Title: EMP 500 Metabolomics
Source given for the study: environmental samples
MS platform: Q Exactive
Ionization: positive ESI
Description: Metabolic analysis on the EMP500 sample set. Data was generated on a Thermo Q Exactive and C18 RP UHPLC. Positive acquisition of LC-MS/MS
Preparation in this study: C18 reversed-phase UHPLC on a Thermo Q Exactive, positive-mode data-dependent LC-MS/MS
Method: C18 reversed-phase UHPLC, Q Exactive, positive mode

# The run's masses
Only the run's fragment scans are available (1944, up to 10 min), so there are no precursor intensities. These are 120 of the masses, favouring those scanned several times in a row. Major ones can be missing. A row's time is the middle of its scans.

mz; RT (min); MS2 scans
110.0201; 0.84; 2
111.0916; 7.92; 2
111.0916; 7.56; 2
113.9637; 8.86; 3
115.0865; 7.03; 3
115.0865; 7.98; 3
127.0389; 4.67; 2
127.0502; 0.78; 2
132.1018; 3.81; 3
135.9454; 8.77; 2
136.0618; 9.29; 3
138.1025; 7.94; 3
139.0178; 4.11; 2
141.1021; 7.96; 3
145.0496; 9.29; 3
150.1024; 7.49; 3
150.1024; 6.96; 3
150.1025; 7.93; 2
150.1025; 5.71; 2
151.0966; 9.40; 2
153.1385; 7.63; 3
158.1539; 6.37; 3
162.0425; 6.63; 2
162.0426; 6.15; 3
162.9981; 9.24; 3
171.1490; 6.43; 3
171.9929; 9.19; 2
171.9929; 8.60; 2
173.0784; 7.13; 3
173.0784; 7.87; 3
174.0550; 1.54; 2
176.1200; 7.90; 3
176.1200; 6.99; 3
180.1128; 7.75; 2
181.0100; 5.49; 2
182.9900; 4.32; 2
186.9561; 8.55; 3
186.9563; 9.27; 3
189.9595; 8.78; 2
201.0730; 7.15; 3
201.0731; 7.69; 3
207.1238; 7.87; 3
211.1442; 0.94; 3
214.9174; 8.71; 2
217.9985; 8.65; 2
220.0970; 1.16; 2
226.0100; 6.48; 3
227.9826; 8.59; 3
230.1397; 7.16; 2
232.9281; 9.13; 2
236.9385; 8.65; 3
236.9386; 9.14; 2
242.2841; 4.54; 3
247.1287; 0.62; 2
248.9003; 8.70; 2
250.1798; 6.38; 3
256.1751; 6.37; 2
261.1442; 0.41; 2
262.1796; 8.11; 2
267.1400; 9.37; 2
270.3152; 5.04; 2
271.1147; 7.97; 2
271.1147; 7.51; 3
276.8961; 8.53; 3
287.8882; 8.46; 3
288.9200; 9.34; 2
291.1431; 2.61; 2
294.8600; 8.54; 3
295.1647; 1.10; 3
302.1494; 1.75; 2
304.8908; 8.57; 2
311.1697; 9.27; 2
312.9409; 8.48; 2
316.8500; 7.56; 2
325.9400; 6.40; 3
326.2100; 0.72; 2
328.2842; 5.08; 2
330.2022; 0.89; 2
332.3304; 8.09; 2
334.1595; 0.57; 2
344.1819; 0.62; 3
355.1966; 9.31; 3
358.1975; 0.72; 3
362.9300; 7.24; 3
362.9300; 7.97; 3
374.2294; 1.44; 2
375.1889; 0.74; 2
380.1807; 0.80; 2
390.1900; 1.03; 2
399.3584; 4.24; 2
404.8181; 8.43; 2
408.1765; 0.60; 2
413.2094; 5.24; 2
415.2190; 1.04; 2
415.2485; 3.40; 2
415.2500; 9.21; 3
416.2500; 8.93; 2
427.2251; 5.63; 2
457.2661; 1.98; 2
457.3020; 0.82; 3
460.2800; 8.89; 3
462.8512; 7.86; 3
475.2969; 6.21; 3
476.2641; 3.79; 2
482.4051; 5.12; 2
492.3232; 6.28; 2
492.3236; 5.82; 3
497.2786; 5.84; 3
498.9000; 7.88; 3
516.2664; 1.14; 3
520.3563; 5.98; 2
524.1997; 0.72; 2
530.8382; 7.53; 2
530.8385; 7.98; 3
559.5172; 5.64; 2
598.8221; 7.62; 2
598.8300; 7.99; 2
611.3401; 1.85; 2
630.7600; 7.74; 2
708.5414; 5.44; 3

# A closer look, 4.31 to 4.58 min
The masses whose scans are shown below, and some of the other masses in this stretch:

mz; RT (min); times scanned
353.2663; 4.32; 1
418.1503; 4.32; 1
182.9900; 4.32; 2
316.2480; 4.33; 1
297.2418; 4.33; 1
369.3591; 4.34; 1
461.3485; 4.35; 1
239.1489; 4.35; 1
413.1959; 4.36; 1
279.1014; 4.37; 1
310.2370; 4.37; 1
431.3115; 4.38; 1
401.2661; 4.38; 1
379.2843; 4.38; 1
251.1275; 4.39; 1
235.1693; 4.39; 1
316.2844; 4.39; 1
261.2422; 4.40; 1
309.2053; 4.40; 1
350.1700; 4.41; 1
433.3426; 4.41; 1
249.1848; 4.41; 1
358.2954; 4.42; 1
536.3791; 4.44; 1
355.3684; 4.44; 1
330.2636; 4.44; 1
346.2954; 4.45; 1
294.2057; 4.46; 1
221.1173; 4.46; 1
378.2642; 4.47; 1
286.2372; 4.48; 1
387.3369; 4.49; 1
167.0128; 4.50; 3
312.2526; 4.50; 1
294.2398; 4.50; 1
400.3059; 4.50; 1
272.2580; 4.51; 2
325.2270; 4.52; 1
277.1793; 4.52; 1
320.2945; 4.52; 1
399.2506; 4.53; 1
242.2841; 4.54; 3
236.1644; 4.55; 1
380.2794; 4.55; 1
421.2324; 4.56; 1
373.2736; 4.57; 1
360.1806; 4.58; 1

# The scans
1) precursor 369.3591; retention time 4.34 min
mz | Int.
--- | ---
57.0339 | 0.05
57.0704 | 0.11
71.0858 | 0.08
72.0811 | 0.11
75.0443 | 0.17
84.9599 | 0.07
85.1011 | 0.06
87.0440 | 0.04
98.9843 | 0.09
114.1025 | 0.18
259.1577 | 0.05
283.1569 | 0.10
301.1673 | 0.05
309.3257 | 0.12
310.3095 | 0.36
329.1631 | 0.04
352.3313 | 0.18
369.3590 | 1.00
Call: Likely formula C21H44N4O ([M+H]+, ion C21H45N4O+). Estimated probability 0.86.
Chance of each structure for C21H44N4O [M+H]+: N-[4-(diaminomethylideneamino)butyl]hexadecanamide, CCCCCCCCCCCCCCCC(=O)NCCCCN=C(N)N 0.19 | none of these 0.81
Peak formulas, by exact mass: m/z 369.3590 C21H45N4O+ precursor | m/z 352.3313 C21H42N3O+ (NH3 lost) | m/z 310.3095 C20H40NO+ (CH5N3 lost) | m/z 309.3257 C20H41N2+ (CH4N2O lost) | m/z 114.1025 C5H12N3+ | m/z 85.1011 C6H13+ | m/z 72.0811 C4H10N+ | m/z 71.0858 C5H11+ | m/z 57.0704 C4H9+ | m/z 57.0339 C3H5O+

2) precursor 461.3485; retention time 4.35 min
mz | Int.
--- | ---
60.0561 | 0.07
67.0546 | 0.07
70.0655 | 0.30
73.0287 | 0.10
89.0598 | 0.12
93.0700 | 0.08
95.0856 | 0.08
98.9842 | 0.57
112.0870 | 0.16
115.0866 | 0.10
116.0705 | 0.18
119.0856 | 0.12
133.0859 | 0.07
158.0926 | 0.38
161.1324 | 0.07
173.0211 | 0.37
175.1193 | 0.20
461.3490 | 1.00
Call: Ion formula C26H45N4O3+; adduct and structure open. Estimated probability 1.00.
Peak formulas, by exact mass: m/z 461.3490 C26H45N4O3+ precursor | m/z 175.1193 C6H15N4O2+ | m/z 161.1324 C12H17+ | m/z 158.0926 C6H12N3O2+ | m/z 119.0856 C9H11+ | m/z 116.0705 C5H10NO2+ | m/z 115.0866 C5H11N2O+ | m/z 112.0870 C5H10N3+ | m/z 95.0856 C7H11+ | m/z 93.0700 C7H9+ | m/z 73.0287 C3H5O2+ | m/z 70.0655 C4H8N+ | m/z 67.0546 C5H7+

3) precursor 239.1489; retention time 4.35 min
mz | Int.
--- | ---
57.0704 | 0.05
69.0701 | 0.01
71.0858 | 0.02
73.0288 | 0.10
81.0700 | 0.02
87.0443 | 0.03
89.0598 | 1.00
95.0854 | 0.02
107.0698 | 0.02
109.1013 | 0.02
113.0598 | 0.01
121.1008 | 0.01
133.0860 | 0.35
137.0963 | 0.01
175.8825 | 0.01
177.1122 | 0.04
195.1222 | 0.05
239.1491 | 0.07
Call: Likely pentaethylene glycol, OCCOCCOCCOCCOCCO (C10H22O6, [M+H]+). Estimated probability 0.88. Class: Organooxygen compounds.
Chance of each structure for C10H22O6 [M+H]+: pentaethylene glycol, OCCOCCOCCOCCOCCO 0.88 | none of these 0.12
Peak formulas, by exact mass: m/z 239.1491 C10H23O6+ precursor | m/z 195.1222 C8H19O5+ (C2H4O lost) | m/z 177.1122 C8H17O4+ (piece *CCOCCOCCOCCO) | m/z 133.0860 C6H13O3+ (piece *CCOCCOCCO) | m/z 89.0598 C4H9O2+ (piece *CCOCCO) | m/z 73.0288 C3H5O2+ | m/z 57.0704 C4H9+

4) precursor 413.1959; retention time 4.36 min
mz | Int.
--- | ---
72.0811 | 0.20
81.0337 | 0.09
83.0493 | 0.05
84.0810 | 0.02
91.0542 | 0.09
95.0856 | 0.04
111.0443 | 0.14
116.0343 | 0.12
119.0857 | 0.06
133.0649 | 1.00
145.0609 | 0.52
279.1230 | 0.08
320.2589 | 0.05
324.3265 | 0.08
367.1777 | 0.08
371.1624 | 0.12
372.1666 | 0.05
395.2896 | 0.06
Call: Likely formula C24H28O6 ([M+H]+, ion C24H29O6+). This scan alone may not settle the call. Estimated probability 0.82.
Peak formulas, by exact mass: m/z 279.1230 C15H19O5+ | m/z 133.0649 C9H9O+ | m/z 119.0857 C9H11+ | m/z 111.0443 C6H7O2+ | m/z 91.0542 C7H7+ | m/z 83.0493 C5H7O+ | m/z 81.0337 C5H5O+

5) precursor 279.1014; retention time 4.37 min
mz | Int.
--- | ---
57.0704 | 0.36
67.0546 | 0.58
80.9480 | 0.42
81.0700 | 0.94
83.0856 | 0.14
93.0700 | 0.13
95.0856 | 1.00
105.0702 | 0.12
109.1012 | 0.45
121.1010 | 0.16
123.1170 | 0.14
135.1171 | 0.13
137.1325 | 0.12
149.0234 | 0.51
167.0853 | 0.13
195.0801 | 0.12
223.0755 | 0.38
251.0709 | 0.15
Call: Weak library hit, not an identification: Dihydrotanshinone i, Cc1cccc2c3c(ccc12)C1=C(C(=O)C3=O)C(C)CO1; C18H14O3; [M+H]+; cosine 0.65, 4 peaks. Formula candidates: C18H15O3+, score 0.81. If C18H15O3+: peaks explained: 251.0709 C16H11O3+, 223.0755 C15H11O2+, 195.0801 C14H11O+, 167.0853 C13H11+, 149.0234 C8H5O3+, 105.0702 C8H9+, 93.0700 C7H9+, 81.0700 C6H9+, 67.0546 C5H7+. Mass differences fit C2H4 to 251.0709.

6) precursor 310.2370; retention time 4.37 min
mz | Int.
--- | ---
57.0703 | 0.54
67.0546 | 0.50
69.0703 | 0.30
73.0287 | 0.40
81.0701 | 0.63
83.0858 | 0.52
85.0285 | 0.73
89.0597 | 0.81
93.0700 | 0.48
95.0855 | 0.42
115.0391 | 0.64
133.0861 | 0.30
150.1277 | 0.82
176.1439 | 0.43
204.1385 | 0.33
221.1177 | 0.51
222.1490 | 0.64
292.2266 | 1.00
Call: Ion formula C18H32NO3+; adduct and structure open. Estimated probability 0.96.
Peak formulas, by exact mass: m/z 292.2266 C18H30NO2+ (H2O lost) | m/z 222.1490 C13H20NO2+ (C5H12O lost) | m/z 176.1439 C12H18N+ | m/z 150.1277 C10H16N+ | m/z 115.0391 C5H7O3+ | m/z 95.0855 C7H11+ | m/z 93.0700 C7H9+ | m/z 85.0285 C4H5O2+ | m/z 83.0858 C6H11+ | m/z 81.0701 C6H9+ | m/z 73.0287 C3H5O2+ | m/z 69.0703 C5H9+ | m/z 67.0546 C5H7+ | m/z 57.0703 C4H9+

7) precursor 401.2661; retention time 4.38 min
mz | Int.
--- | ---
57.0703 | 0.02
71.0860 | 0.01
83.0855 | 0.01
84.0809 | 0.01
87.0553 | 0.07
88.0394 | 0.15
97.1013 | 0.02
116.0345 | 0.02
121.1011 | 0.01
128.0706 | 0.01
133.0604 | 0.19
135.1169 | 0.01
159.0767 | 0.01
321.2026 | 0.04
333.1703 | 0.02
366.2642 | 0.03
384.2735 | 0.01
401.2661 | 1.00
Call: Ion formula C23H38NaO4+; adduct and structure open. This ion alone may not settle the call.

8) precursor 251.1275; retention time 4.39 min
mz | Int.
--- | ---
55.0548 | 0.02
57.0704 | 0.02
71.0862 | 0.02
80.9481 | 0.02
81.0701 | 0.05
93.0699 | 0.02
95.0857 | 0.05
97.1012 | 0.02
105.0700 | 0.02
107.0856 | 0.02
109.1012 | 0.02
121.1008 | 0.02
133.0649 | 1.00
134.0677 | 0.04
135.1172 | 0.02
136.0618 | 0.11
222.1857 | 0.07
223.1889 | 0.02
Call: Ion formula C14H19O4+; adduct and structure open. Estimated probability 1.00.
Peak formulas, by exact mass: m/z 133.0649 C9H9O+ | m/z 95.0857 C7H11+ | m/z 81.0701 C6H9+

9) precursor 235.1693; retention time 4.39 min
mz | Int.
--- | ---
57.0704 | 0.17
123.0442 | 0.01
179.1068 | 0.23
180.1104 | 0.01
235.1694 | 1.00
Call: Likely 3,5-Ditert-butyl-4-hydroxybenzaldehyde, CC(C)(C)c1cc(C=O)cc(C(C)(C)C)c1O (C15H22O2, [M+H]+). Estimated probability 0.88.
Chance of each structure for C15H22O2 [M+H]+: 3,5-Ditert-butyl-4-hydroxybenzaldehyde, CC(C)(C)c1cc(C=O)cc(C(C)(C)C)c1O 0.88 | 3,5-Di-tert-butylsalicylaldehyde, CC(C)(C)c1cc(C=O)c(O)c(C(C)(C)C)c1 0.06 | none of these 0.06
Peak formulas, by exact mass: m/z 235.1694 C15H23O2+ precursor | m/z 179.1068 C11H15O2+ (piece *c1cc(C=O)cc(C(C)(C)C)c1O) | m/z 123.0442 C7H7O2+ | m/z 57.0704 C4H9+ (piece *C(C)(C)C)

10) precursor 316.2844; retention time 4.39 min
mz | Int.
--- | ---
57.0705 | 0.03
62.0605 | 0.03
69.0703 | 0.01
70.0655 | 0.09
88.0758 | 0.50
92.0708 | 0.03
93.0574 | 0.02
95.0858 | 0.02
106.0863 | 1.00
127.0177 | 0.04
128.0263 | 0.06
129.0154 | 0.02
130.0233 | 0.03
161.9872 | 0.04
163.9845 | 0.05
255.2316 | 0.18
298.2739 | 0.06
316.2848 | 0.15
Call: [M+H]+ of C18H37NO3; probably N,N-bis(2-hydroxyethyl)tetradecanamide, CCCCCCCCCCCCCC(=O)N(CCO)CCO or a near isomer. Estimated probability 0.72. Class: Fatty Acyls.
Peak formulas, by exact mass: m/z 316.2848 C18H38NO3+ precursor | m/z 298.2739 C18H36NO2+ (H2O lost) | m/z 255.2316 C16H31O2+ (C2H7NO lost) | m/z 106.0863 C4H12NO2+ | m/z 88.0758 C4H10NO+ | m/z 70.0655 C4H8N+

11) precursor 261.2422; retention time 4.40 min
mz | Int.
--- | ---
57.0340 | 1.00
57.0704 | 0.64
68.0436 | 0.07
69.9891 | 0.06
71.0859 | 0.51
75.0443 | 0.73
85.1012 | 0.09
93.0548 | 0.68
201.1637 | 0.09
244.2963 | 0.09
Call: Likely the lipid MG O-12:0 (C15H32O3, [M+H]+). Estimated probability 0.78.
Peak formulas, by exact mass: m/z 93.0548 C3H9O3+ | m/z 85.1012 C6H13+ | m/z 75.0443 C3H7O2+ | m/z 71.0859 C5H11+ | m/z 57.0704 C4H9+ | m/z 57.0340 C3H5O+

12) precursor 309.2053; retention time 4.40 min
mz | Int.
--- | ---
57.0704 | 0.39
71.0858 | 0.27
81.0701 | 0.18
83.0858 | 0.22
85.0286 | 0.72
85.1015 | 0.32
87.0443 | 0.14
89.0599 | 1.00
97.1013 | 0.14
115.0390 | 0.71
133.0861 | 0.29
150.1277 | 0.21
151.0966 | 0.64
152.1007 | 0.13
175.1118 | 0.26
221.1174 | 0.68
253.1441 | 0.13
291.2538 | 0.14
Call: Likely formula C18H28O4 ([M+H]+, ion C18H29O4+). Estimated probability 0.79.
Peak formulas, by exact mass: m/z 253.1441 C14H21O4+ (C4H8 lost) | m/z 221.1174 C13H17O3+ (C5H12O lost) | m/z 175.1118 C12H15O+ | m/z 151.0966 C6H15O4+ | m/z 115.0390 C5H7O3+ | m/z 97.1013 C7H13+ | m/z 87.0443 C4H7O2+ | m/z 85.1015 C6H13+ | m/z 85.0286 C4H5O2+ | m/z 83.0858 C6H11+ | m/z 81.0701 C6H9+ | m/z 71.0858 C5H11+ | m/z 57.0704 C4H9+

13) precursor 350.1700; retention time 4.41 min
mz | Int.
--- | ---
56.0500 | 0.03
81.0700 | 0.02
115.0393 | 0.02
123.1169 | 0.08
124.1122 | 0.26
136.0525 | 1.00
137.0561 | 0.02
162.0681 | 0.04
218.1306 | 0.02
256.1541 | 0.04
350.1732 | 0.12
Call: Formula candidates: C17H24N3O5+, score 0.28. Fragments with one fitting formula: 124.1122 C8H14N+, 123.1169 C9H15+.

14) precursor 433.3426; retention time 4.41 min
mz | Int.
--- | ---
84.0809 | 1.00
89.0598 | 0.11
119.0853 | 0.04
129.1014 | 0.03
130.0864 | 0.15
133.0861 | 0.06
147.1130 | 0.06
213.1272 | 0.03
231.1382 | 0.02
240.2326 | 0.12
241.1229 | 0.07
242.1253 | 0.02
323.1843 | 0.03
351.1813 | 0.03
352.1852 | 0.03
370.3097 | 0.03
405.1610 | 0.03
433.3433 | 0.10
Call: Likely the lipid FA 20:4 amide of lysine (C26H44N2O3, [M+H]+). Estimated probability 0.82.
Peak formulas, by exact mass: m/z 433.3433 C26H45N2O3+ precursor | m/z 240.2326 C15H30NO+ | m/z 147.1130 C6H15N2O2+ | m/z 130.0864 C6H12NO2+ | m/z 84.0809 C5H10N+

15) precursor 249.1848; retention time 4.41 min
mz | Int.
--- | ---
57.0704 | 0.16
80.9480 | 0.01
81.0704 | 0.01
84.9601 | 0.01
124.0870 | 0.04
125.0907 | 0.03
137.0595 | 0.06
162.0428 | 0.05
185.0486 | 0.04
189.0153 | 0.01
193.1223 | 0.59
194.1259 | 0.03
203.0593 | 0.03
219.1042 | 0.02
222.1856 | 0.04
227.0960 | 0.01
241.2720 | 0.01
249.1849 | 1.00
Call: Likely formula C16H24O2 ([M+H]+, ion C16H25O2+). This scan alone may not settle the call. Estimated probability 0.80.
Chance of each structure for C16H24O2 [M+H]+: 3',5'-Bis(tert-butyl)-4'-hydroxyacetophenone, CC(=O)c1cc(C(C)(C)C)c(O)c(C(C)(C)C)c1 0.20 | 1-(3,5-ditert-butyl-2-hydroxyphenyl)ethanone, CC(=O)c1cc(C(C)(C)C)cc(C(C)(C)C)c1O 0.04 | none of these 0.76
Peak formulas, by exact mass: m/z 249.1849 C16H25O2+ precursor | m/z 193.1223 C12H17O2+ (C4H8 lost) | m/z 137.0595 C8H9O2+ | m/z 57.0704 C4H9+

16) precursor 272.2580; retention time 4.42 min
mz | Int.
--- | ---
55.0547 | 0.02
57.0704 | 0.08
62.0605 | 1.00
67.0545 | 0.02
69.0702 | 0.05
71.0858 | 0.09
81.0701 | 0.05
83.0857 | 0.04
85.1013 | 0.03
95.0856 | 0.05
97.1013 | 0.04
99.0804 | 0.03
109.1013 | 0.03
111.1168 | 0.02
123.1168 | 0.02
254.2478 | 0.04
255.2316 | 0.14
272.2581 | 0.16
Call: N-acylethanolamine; NAE 14:0; C16H33NO2; [M+H]+.
Peak formulas, by exact mass: m/z 272.2581 C16H34NO2+ precursor | m/z 255.2316 C16H31O2+ (NH3 lost) | m/z 254.2478 C16H32NO+ (H2O lost) | m/z 97.1013 C7H13+ | m/z 95.0856 C7H11+ | m/z 81.0701 C6H9+ | m/z 71.0858 C5H11+ | m/z 69.0702 C5H9+ | m/z 62.0605 C2H8NO+ | m/z 57.0704 C4H9+

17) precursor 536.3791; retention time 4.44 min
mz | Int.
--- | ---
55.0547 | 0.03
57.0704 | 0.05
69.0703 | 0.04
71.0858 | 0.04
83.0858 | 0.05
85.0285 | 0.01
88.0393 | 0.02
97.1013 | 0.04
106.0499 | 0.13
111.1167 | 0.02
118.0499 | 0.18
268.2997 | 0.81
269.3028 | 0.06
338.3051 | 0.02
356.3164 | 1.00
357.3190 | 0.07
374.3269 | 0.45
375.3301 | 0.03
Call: Tentatively the lipid HexCer 21:0;O3 (C27H53NO9, [M+H]+). Estimated probability 0.58.
Peak formulas, by exact mass: m/z 374.3269 C21H44NO4+ | m/z 356.3164 C21H42NO3+ | m/z 268.2997 C18H38N+ | m/z 118.0499 C4H8NO3+ | m/z 106.0499 C3H8NO3+ | m/z 97.1013 C7H13+ | m/z 83.0858 C6H11+ | m/z 69.0703 C5H9+ | m/z 57.0704 C4H9+

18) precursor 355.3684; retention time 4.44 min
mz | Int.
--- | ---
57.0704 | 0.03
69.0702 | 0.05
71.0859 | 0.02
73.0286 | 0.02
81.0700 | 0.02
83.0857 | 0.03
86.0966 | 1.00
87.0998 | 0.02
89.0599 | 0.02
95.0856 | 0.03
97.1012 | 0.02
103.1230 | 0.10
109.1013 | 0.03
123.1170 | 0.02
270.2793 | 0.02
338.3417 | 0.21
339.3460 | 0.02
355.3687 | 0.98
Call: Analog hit: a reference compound | CCCCCCCCCCCCCCC(=O)NCCCCCN | [M+H]+ | delta +28.0313 | +C2H4. (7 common, 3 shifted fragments) Formula C22H46N2O, [M+H]+. Likely change: C2H4 more (chain two carbons longer, or two methyls).
Peak formulas, by exact mass: m/z 355.3687 C22H47N2O+ precursor | m/z 338.3417 C22H44NO+ (NH3 lost) | m/z 270.2793 C17H36NO+ (C5H11N lost) | m/z 123.1170 C9H15+ | m/z 109.1013 C8H13+ | m/z 103.1230 C5H15N2+ | m/z 97.1012 C7H13+ | m/z 95.0856 C7H11+ | m/z 86.0966 C5H12N+ | m/z 83.0857 C6H11+ | m/z 81.0700 C6H9+

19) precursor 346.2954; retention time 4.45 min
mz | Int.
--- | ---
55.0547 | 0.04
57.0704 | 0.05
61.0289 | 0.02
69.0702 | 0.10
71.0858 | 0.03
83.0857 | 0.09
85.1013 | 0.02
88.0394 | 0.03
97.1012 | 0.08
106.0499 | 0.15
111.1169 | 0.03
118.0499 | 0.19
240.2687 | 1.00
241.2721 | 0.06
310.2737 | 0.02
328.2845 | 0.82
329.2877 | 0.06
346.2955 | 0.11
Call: Likely formula C19H39NO4 ([M+H]+, ion C19H40NO4+). Estimated probability 0.98.
Peak formulas, by exact mass: m/z 346.2955 C19H40NO4+ precursor | m/z 328.2845 C19H38NO3+ (H2O lost) | m/z 240.2687 C16H34N+ | m/z 118.0499 C4H8NO3+ | m/z 106.0499 C3H8NO3+ | m/z 97.1012 C7H13+ | m/z 83.0857 C6H11+ | m/z 69.0702 C5H9+ | m/z 57.0704 C4H9+ | m/z 55.0547 C4H7+

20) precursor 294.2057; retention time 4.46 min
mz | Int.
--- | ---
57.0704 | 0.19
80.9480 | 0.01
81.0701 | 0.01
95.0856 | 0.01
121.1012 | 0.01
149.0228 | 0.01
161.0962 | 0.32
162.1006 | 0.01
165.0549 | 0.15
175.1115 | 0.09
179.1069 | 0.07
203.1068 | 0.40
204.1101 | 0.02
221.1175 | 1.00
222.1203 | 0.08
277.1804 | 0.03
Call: Ion formula C17H28NO3+; adduct and structure open. Estimated probability 1.00. Class: Benzene and substituted derivatives.
Peak formulas, by exact mass: m/z 221.1175 C13H17O3+ (C4H11N lost) | m/z 179.1069 C11H15O2+ | m/z 175.1115 C12H15O+ | m/z 165.0549 C9H9O3+ | m/z 161.0962 C11H13O+ | m/z 57.0704 C4H9+

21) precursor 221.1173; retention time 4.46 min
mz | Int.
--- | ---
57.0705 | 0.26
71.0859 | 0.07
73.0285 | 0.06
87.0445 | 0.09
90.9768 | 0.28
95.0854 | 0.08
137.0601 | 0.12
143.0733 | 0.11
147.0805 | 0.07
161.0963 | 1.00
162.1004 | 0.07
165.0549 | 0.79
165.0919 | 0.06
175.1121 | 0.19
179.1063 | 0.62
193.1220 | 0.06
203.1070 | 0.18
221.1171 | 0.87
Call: Ion formula C13H17O3+; adduct and structure open. Estimated probability 1.00.
Peak formulas, by exact mass: m/z 221.1171 C13H17O3+ precursor | m/z 203.1070 C13H15O2+ (H2O lost) | m/z 193.1220 C12H17O2+ (CO lost) | m/z 179.1063 C11H15O2+ (C2H2O lost) | m/z 175.1121 C12H15O+ (CH2O2 lost) | m/z 165.0919 C10H13O2+ (C3H4O lost) | m/z 165.0549 C9H9O3+ (C4H8 lost) | m/z 161.0963 C11H13O+ (C2H4O2 lost) | m/z 147.0805 C10H11O+ (C3H6O2 lost) | m/z 137.0601 C8H9O2+ (C5H8O lost) | m/z 95.0854 C7H11+ | m/z 87.0445 C4H7O2+ | m/z 73.0285 C3H5O2+ | m/z 71.0859 C5H11+ | m/z 57.0705 C4H9+

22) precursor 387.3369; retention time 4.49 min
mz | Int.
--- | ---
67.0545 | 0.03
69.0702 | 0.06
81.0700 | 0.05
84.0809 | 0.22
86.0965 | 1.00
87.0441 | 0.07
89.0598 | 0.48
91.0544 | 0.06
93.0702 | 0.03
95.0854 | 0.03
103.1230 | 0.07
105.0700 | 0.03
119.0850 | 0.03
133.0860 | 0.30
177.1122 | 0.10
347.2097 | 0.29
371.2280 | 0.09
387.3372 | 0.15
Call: Likely formula C25H42N2O ([M+H]+, ion C25H43N2O+). Estimated probability 0.74.
Peak formulas, by exact mass: m/z 387.3372 C25H43N2O+ precursor | m/z 103.1230 C5H15N2+ | m/z 91.0544 C7H7+ | m/z 86.0965 C5H12N+ | m/z 84.0809 C5H10N+ | m/z 81.0700 C6H9+ | m/z 69.0702 C5H9+

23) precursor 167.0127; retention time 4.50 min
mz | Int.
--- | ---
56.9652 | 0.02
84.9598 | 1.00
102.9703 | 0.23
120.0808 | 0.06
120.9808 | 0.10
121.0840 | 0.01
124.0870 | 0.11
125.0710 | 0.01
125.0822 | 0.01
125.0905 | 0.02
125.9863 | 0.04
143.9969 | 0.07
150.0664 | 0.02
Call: Reads as calcium adduct ion (CaC5H7N2O2+). Estimated probability 0.86.

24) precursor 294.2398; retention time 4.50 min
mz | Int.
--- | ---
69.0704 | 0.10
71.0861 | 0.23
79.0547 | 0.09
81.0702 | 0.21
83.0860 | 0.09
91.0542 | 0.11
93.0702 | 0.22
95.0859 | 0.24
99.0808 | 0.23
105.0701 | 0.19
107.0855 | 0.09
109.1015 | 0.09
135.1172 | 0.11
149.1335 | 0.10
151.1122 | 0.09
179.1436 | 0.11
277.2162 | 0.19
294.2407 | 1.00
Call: Appears at about the same time as scan 16, and together they fit one molecule, C16H33NO2, as [M+H]+ there and [M+Na]+ here. Without that clue: Fragments with one fitting formula: 99.0808 C6H11O+, 93.0702 C7H9+, 91.0542 C7H7+, 83.0860 C6H11+, 81.0702 C6H9+, 79.0547 C6H7+, 71.0861 C5H11+, 69.0704 C5H9+.

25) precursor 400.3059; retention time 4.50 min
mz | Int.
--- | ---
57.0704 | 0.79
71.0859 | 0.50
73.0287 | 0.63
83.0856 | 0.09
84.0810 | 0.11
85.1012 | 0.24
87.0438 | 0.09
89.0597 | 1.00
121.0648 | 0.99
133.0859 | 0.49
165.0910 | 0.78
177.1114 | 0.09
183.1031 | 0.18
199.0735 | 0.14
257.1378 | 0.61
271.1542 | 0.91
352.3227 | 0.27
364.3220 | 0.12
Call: Ion formula C22H42NO5+; adduct and structure open. Estimated probability 1.00. Class: Benzene and substituted derivatives.
Peak formulas, by exact mass: m/z 271.1542 C14H23O5+ | m/z 257.1378 C13H21O5+ | m/z 165.0910 C10H13O2+ | m/z 121.0648 C8H9O+ | m/z 87.0438 C4H7O2+ | m/z 85.1012 C6H13+ | m/z 83.0856 C6H11+ | m/z 73.0287 C3H5O2+ | m/z 71.0859 C5H11+ | m/z 57.0704 C4H9+

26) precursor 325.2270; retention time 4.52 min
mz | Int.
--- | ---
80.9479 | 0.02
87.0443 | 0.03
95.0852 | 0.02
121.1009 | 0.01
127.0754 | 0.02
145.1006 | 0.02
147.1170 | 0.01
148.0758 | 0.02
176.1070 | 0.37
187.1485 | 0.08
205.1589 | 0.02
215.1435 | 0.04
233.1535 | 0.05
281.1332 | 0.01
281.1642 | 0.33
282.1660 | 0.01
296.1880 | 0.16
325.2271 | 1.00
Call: Ion formula C21H29N2O+; adduct and structure open. Estimated probability 1.00.
Peak formulas, by exact mass: m/z 325.2271 C21H29N2O+ precursor | m/z 296.1880 C19H24N2O+• | m/z 281.1642 C18H21N2O+ (C3H8 lost) | m/z 215.1435 C15H19O+ | m/z 205.1589 C14H21O+ | m/z 187.1485 C14H19+ | m/z 176.1070 C11H14NO+ | m/z 148.0758 C9H10NO+ | m/z 145.1006 C11H13+ | m/z 95.0852 C7H11+

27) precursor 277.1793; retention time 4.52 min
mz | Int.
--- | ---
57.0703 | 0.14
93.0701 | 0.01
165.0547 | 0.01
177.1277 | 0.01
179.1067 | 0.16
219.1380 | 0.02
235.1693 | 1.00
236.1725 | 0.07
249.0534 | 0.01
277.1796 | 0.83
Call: [M+H]+ of C17H24O3; a weak lead is (2,6-ditert-butyl-4-formylphenyl) acetate, CC(=O)Oc1c(C(C)(C)C)cc(C=O)cc1C(C)(C)C or something close to it. Estimated probability 0.51.
Chance of each structure for C17H24O3 [M+H]+: (2,6-ditert-butyl-4-formylphenyl) acetate, CC(=O)Oc1c(C(C)(C)C)cc(C=O)cc1C(C)(C)C 0.27 | (2,4-ditert-butyl-6-formylphenyl) acetate, CC(=O)Oc1c(C=O)cc(C(C)(C)C)cc1C(C)(C)C 0.05 | (3,6-ditert-butyl-2-formylphenyl) acetate, CC(=O)Oc1c(C(C)(C)C)ccc(C(C)(C)C)c1C=O 0.03 | CC(=O)OC=C1C=C(C(C)(C)C)C(=O)C(C(C)(C)C)=C1 0.03 | none of these 0.62
Peak formulas, by exact mass: m/z 277.1796 C17H25O3+ precursor | m/z 235.1693 C15H23O2+ (C2H2O lost) | m/z 179.1067 C11H15O2+ (C6H10O lost) | m/z 57.0703 C4H9+

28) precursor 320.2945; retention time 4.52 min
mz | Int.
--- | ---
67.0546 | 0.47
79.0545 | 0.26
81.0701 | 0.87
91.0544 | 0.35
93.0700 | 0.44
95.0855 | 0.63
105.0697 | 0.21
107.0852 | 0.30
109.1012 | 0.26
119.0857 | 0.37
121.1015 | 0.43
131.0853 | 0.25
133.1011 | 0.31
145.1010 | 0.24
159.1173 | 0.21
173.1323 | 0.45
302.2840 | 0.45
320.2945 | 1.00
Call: Ion formula C21H38NO+; adduct and structure open. Estimated probability 0.98.
Peak formulas, by exact mass: m/z 320.2945 C21H38NO+ precursor | m/z 302.2840 C21H36N+ (H2O lost) | m/z 173.1323 C13H17+ | m/z 159.1173 C12H15+ | m/z 145.1010 C11H13+ | m/z 133.1011 C10H13+ | m/z 131.0853 C10H11+ | m/z 121.1015 C9H13+ | m/z 119.0857 C9H11+ | m/z 109.1012 C8H13+ | m/z 107.0852 C8H11+ | m/z 105.0697 C8H9+ | m/z 95.0855 C7H11+ | m/z 93.0700 C7H9+ | m/z 91.0544 C7H7+ | m/z 81.0701 C6H9+ | m/z 79.0545 C6H7+ | m/z 67.0546 C5H7+

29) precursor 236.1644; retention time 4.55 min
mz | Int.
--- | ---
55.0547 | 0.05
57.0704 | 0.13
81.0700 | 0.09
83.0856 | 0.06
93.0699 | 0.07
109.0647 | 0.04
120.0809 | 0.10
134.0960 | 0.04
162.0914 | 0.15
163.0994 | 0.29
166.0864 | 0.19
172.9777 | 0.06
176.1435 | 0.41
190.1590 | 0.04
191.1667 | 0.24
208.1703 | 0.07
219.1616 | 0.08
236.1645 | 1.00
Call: Ion formula C14H22NO2+; adduct and structure open. Estimated probability 0.96.
Peak formulas, by exact mass: m/z 236.1645 C14H22NO2+ precursor | m/z 219.1616 C14H21NO+• | m/z 208.1703 C13H22NO+ (CO lost) | m/z 191.1667 C13H21N+• | m/z 190.1590 C13H20N+ (CH2O2 lost) | m/z 176.1435 C12H18N+ (C2H4O2 lost) | m/z 166.0864 C9H12NO2+ (C5H10 lost) | m/z 163.0994 C10H13NO+• | m/z 162.0914 C10H12NO+ (C4H10O lost) | m/z 134.0960 C9H12N+ | m/z 120.0809 C8H10N+ | m/z 109.0647 C7H9O+ | m/z 93.0699 C7H9+ | m/z 83.0856 C6H11+ | m/z 81.0700 C6H9+ | m/z 57.0704 C4H9+ | m/z 55.0547 C4H7+

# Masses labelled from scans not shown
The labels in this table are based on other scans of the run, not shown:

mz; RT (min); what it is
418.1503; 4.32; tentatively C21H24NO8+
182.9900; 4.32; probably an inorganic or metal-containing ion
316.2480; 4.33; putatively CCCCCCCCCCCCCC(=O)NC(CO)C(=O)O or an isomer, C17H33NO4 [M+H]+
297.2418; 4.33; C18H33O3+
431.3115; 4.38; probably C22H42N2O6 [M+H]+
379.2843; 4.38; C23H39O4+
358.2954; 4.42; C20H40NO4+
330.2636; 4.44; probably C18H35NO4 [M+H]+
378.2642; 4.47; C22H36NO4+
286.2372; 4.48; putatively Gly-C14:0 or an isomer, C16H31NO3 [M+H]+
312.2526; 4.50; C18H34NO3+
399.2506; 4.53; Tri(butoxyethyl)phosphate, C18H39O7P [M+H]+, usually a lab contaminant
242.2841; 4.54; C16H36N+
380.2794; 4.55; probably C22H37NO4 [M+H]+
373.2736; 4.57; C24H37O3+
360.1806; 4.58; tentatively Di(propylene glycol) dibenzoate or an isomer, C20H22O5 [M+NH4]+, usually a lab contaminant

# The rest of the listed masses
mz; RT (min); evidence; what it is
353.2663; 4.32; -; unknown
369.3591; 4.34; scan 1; probably C21H44N4O [M+H]+
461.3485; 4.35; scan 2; C26H45N4O3+
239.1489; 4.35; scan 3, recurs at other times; likely pentaethylene glycol, C10H22O6 [M+H]+, usually a lab contaminant (perhaps background, or a peak's tail)
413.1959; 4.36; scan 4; probably C24H28O6 [M+H]+
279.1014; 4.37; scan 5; unknown
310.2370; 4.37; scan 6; C18H32NO3+
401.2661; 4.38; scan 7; probably C23H38NaO4+
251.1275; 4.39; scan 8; C14H19O4+
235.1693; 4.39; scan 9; likely 3,5-Ditert-butyl-4-hydroxybenzaldehyde, C15H22O2 [M+H]+, usually a lab contaminant
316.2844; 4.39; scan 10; likely N,N-bis(2-hydroxyethyl)tetradecanamide or an isomer, C18H37NO3 [M+H]+, usually a lab contaminant
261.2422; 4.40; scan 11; likely MG O-12:0, C15H32O3 [M+H]+, usually a lab contaminant
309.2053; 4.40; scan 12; probably C18H28O4 [M+H]+
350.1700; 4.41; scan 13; unknown
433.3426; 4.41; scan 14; likely FA 20:4 amide of lysine, C26H44N2O3 [M+H]+
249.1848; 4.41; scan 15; probably C16H24O2 [M+H]+
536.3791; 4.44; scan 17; tentatively HexCer 21:0;O3, C27H53NO9 [M+H]+
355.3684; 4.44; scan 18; probably C22H46N2O [M+H]+
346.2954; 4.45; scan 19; probably C19H39NO4 [M+H]+
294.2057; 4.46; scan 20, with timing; probably [M+NH4]+ of the molecule that gives 277.1793 (tentatively (2,6-ditert-butyl-4-formylphenyl) acetate or an isomer), usually a lab contaminant
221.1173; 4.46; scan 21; C13H17O3+
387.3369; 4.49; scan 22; probably C25H42N2O [M+H]+
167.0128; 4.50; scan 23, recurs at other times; probably a calcium adduct ion (perhaps background, or a peak's tail)
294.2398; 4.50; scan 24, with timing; probably [M+Na]+ of the molecule that gives 272.2580 (NAE 14:0)
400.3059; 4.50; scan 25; C22H42NO5+
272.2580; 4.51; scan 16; NAE 14:0, C16H33NO2 [M+H]+
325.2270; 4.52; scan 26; C21H29N2O+
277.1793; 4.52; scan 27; tentatively (2,6-ditert-butyl-4-formylphenyl) acetate or an isomer, C17H24O3 [M+H]+, usually a lab contaminant
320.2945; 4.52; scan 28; C21H38NO+
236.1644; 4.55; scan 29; C14H22NO2+
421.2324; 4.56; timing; probably [M+Na]+ of the molecule that gives 399.2506 (Tri(butoxyethyl)phosphate), usually a lab contaminant

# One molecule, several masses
- At 4.51 min, 2 masses probably come from one molecule, NAE 14:0 (C16H33NO2): 272.2580 [M+H]+ and 294.2398 [M+Na]+.
- At 4.52 min, 2 masses probably come from one molecule, tentatively (2,6-ditert-butyl-4-formylphenyl) acetate or an isomer (C17H24O3), usually a lab contaminant: 277.1793 [M+H]+ and 294.2057 [M+NH4]+.
- At 4.53 min, 2 masses probably come from one molecule, Tri(butoxyethyl)phosphate (C18H39O7P), usually a lab contaminant: 399.2506 [M+H]+ and 421.2324 [M+Na]+.